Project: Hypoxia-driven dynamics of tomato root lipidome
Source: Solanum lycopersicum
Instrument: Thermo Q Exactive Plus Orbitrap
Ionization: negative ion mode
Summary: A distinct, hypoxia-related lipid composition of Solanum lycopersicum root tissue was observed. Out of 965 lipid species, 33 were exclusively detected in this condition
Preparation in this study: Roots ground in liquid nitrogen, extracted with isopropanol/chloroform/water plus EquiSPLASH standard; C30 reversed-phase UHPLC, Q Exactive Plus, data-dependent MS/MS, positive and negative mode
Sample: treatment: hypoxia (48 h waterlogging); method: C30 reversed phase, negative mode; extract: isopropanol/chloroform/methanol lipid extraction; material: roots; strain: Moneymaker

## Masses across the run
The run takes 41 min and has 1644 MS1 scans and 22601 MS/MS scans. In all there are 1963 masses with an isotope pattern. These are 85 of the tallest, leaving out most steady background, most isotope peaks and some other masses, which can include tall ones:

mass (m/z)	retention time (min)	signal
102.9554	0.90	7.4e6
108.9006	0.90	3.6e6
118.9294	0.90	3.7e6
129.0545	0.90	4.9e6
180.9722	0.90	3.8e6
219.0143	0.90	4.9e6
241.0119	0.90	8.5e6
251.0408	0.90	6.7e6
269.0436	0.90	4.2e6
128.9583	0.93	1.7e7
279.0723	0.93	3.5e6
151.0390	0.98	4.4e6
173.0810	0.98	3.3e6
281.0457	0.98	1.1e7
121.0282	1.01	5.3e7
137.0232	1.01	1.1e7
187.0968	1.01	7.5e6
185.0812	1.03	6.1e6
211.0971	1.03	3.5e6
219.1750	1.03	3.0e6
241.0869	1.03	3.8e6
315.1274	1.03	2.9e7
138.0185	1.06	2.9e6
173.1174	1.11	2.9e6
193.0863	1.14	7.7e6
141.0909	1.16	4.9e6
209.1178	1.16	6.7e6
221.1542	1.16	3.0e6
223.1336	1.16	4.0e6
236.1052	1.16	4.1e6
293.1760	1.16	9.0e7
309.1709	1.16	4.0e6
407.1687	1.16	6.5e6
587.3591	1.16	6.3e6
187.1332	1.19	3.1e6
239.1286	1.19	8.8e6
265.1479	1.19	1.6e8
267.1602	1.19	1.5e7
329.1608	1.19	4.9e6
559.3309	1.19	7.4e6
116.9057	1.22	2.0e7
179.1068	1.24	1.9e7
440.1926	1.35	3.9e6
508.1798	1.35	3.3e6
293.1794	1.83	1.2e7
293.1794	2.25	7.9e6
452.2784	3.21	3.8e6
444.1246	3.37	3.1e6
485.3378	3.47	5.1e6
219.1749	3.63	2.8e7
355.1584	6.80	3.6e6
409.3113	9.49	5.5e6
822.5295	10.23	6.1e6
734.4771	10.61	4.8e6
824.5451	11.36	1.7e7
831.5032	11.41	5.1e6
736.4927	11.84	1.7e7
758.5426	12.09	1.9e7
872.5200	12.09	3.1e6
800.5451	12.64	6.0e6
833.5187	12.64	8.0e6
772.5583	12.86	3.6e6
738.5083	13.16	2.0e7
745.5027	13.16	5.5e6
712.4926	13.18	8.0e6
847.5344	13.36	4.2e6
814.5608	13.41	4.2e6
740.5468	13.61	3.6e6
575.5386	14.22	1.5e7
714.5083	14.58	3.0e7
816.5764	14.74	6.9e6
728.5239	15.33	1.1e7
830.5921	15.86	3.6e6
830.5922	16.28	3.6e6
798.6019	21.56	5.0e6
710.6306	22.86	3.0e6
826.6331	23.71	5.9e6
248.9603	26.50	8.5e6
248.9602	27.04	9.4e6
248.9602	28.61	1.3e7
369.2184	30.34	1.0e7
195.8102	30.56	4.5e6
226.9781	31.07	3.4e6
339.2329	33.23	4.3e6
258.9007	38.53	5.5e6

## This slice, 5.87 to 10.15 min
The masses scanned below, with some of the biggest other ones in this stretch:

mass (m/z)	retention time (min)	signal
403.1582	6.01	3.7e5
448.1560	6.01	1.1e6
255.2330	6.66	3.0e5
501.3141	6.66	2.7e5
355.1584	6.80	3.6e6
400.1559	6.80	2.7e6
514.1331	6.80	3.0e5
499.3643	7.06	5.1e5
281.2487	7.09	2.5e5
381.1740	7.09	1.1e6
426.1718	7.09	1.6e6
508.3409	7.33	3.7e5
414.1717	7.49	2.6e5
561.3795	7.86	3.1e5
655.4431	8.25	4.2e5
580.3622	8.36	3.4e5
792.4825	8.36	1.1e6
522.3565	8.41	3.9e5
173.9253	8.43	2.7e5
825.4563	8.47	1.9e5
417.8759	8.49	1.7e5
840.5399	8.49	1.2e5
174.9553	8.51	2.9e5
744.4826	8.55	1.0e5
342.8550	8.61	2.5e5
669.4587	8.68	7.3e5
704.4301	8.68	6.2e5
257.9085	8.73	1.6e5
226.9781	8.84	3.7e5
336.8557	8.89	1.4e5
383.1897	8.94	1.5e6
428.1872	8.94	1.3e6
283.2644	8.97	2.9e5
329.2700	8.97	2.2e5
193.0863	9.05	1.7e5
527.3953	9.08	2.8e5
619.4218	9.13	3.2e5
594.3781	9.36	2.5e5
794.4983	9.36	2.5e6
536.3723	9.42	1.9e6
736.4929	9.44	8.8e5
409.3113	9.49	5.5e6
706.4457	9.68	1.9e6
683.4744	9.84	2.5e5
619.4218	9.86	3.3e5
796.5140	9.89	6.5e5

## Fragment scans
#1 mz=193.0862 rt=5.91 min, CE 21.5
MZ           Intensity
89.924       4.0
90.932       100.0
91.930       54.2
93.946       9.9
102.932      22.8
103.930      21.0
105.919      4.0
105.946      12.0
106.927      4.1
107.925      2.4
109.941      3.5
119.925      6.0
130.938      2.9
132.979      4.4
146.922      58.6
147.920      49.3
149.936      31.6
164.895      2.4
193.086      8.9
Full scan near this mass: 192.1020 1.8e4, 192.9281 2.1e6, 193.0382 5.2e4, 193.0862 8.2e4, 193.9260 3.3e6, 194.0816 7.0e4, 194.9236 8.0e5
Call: Reads as inorganic or metal-containing ion. The spectrum may be mixed.

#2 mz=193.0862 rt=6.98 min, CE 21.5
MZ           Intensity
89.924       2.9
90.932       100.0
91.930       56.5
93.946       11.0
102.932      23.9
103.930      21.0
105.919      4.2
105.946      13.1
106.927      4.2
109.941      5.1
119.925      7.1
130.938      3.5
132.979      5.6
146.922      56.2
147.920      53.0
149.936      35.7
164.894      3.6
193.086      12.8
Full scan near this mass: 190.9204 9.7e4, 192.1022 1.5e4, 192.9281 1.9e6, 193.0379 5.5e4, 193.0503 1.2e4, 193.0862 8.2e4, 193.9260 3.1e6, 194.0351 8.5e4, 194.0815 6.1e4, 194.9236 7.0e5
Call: Reads as inorganic or metal-containing ion. The spectrum may be mixed.

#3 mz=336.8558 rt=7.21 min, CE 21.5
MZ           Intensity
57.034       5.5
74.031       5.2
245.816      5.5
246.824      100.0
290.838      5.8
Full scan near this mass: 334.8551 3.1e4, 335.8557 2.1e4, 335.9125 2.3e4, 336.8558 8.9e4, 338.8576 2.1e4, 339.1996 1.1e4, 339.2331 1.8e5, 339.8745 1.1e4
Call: Reads as inorganic or metal-containing ion.

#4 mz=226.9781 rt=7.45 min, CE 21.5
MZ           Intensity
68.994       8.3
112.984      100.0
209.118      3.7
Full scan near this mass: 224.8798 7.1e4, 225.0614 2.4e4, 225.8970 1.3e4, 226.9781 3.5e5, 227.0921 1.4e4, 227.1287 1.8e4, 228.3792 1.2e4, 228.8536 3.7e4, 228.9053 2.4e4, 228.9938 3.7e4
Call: Reads as inorganic or metal-containing ion. This scan alone may not settle the call.

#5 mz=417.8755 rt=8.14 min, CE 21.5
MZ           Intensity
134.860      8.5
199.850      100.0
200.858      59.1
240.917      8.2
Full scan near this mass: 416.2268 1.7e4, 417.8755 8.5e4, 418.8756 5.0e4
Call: Reads as inorganic or metal-containing ion.

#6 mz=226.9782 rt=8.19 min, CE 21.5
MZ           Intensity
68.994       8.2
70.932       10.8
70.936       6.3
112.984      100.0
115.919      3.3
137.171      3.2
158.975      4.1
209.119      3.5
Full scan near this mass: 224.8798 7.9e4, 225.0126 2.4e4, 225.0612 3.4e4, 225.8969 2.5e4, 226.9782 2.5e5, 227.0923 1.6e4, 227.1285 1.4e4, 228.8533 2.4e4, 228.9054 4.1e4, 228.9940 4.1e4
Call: Reads as inorganic or metal-containing ion. This scan alone may not settle the call.

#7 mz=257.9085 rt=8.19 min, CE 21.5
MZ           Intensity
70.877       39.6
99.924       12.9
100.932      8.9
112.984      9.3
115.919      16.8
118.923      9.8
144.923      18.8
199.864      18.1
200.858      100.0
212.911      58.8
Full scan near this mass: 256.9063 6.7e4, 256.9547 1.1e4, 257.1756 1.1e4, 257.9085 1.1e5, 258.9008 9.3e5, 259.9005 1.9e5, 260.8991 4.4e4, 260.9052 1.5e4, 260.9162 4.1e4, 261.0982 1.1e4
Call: Reads as inorganic or metal-containing ion.

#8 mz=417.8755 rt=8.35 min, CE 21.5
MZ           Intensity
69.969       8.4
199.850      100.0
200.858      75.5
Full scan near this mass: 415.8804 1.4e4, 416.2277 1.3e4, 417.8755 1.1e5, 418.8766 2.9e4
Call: Reads as inorganic or metal-containing ion.

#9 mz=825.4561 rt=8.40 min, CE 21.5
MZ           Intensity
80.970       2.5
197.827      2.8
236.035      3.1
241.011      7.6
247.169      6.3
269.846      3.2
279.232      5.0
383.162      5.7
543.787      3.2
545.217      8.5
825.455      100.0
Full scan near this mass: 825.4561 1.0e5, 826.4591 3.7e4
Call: Level 3: PI 16:4_18:2 | C43H71O13P | [M-H]-. Chain lengths come from the fragments; sn-positions and double-bond positions are open.
Peak formulas, by exact mass: 241.011 C6H10O8P- | 279.232 C18H31O2- | 545.217 C25H38O11P- | 825.455 C43H70O13P- (precursor)

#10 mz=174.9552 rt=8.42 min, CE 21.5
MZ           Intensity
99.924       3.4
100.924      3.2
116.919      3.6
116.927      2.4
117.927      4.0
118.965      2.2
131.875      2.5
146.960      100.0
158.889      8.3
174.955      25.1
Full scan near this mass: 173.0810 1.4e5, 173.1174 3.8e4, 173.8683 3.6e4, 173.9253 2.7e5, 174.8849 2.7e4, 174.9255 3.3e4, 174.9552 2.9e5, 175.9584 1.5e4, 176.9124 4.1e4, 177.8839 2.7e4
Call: Reads as inorganic or metal-containing ion.

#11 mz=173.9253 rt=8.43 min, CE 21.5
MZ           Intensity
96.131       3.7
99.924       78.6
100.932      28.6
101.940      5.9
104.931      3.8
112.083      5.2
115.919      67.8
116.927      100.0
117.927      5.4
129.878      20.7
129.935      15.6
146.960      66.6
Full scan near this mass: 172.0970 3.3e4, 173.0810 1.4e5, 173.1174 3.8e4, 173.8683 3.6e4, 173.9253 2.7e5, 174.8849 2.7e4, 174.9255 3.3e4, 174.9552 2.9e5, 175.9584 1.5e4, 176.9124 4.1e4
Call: Reads as inorganic or metal-containing ion.

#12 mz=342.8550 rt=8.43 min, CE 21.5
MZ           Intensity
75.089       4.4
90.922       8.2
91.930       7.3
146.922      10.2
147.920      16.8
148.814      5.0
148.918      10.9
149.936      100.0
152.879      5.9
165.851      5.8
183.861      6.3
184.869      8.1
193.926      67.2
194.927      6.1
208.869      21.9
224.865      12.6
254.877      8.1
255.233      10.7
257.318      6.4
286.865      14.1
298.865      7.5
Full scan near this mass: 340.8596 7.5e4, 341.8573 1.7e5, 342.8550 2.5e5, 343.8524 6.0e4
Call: Reads as inorganic or metal-containing ion.

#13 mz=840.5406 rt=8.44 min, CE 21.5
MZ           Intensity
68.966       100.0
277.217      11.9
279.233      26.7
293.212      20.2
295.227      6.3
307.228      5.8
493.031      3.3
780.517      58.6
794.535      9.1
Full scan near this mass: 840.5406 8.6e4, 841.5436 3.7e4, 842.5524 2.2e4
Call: The ion is C45H79NO11P-.
Peak formulas, by exact mass: 277.217 C18H29O2- | 279.233 C18H31O2- | 293.212 C18H29O3- | 307.228 C19H31O3- | 780.517 C43H75NO9P- | 794.535 C44H77NO9P-

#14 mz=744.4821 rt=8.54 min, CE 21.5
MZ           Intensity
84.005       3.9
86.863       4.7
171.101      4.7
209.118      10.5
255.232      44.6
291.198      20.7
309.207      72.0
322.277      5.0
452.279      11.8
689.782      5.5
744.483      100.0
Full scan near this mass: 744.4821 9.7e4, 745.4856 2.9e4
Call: C39H71NO10P-; most likely C39H72NO10P as [M-H]-. No structure assigned.
Peak formulas, by exact mass: 209.118 C12H17O3- | 255.232 C16H31O2- | 309.207 C18H29O4- | 452.279 C21H43NO7P- | 744.483 C39H71NO10P- (precursor)

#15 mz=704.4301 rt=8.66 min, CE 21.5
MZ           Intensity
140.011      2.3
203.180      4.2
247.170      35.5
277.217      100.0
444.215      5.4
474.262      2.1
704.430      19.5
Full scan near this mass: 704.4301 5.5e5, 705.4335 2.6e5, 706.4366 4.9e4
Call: The fragments point to phosphatidylethanolamine: PE 16:4_18:3, C39H64NO8P, [M-H]-. Double-bond positions are not determined.
Peak formulas, by exact mass: 203.180 C15H23- | 247.170 C16H23O2- | 277.217 C18H29O2- | 444.215 C21H35NO7P- | 704.430 C39H63NO8P- (precursor)

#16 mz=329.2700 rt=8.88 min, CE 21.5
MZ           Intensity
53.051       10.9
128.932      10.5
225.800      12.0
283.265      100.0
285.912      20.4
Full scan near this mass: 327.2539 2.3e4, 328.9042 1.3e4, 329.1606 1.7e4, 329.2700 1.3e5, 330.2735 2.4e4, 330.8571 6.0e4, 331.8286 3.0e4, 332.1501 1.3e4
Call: The ion is C19H37O4-.
Peak formulas, by exact mass: 283.265 C18H35O2-

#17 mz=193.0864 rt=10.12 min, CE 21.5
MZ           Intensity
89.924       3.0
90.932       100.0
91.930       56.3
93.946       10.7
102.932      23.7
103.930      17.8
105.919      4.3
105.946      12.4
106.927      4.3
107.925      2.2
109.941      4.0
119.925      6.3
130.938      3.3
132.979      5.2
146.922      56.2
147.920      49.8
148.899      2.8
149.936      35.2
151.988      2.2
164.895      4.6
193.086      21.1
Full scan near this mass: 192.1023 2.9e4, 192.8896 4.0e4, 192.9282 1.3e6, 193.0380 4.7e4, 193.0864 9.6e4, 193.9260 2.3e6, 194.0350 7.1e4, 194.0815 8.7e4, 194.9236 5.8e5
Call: Reads as inorganic or metal-containing ion. The spectrum may be mixed.

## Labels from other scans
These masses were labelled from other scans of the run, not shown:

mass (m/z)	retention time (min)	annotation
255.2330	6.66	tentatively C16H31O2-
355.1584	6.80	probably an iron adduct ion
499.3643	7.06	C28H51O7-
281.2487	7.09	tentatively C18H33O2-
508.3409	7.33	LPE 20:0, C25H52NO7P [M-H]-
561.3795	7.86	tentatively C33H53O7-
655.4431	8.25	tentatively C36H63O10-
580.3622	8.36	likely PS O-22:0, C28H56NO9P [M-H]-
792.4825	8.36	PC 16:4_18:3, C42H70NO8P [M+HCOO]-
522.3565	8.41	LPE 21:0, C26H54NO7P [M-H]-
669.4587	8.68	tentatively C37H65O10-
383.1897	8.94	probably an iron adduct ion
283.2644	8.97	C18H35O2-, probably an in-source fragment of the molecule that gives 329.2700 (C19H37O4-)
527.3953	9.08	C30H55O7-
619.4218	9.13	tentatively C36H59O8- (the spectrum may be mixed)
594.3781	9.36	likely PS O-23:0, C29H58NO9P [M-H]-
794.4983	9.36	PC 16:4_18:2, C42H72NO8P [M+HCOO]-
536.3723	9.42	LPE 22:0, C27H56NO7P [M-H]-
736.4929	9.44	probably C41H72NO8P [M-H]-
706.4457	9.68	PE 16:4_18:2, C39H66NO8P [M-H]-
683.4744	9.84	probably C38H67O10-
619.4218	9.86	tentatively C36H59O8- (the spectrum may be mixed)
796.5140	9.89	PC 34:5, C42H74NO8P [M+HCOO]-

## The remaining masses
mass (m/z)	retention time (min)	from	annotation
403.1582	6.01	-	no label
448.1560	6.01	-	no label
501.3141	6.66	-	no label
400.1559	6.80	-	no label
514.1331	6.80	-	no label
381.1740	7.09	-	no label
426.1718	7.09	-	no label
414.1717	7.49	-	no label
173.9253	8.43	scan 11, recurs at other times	probably an inorganic or metal-containing ion (perhaps background, or a peak's tail)
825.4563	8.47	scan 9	PI 16:4_18:2, C43H71O13P [M-H]-
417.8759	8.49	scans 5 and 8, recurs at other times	probably an inorganic or metal-containing ion (perhaps background, or a peak's tail)
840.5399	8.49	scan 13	C45H79NO11P-
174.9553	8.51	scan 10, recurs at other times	probably an inorganic or metal-containing ion (perhaps background, or a peak's tail)
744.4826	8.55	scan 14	probably C39H72NO10P [M-H]-
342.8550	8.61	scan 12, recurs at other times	probably an inorganic or metal-containing ion (perhaps background, or a peak's tail)
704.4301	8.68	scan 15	PE 16:4_18:3, C39H64NO8P [M-H]-
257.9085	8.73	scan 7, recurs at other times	probably an inorganic or metal-containing ion (perhaps background, or a peak's tail)
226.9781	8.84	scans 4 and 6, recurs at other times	probably an inorganic or metal-containing ion (perhaps background, or a peak's tail)
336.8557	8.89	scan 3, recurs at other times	probably an inorganic or metal-containing ion (perhaps background, or a peak's tail)
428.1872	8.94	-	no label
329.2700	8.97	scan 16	C19H37O4-
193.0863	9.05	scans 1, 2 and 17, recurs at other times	probably an inorganic or metal-containing ion (perhaps background, or a peak's tail)
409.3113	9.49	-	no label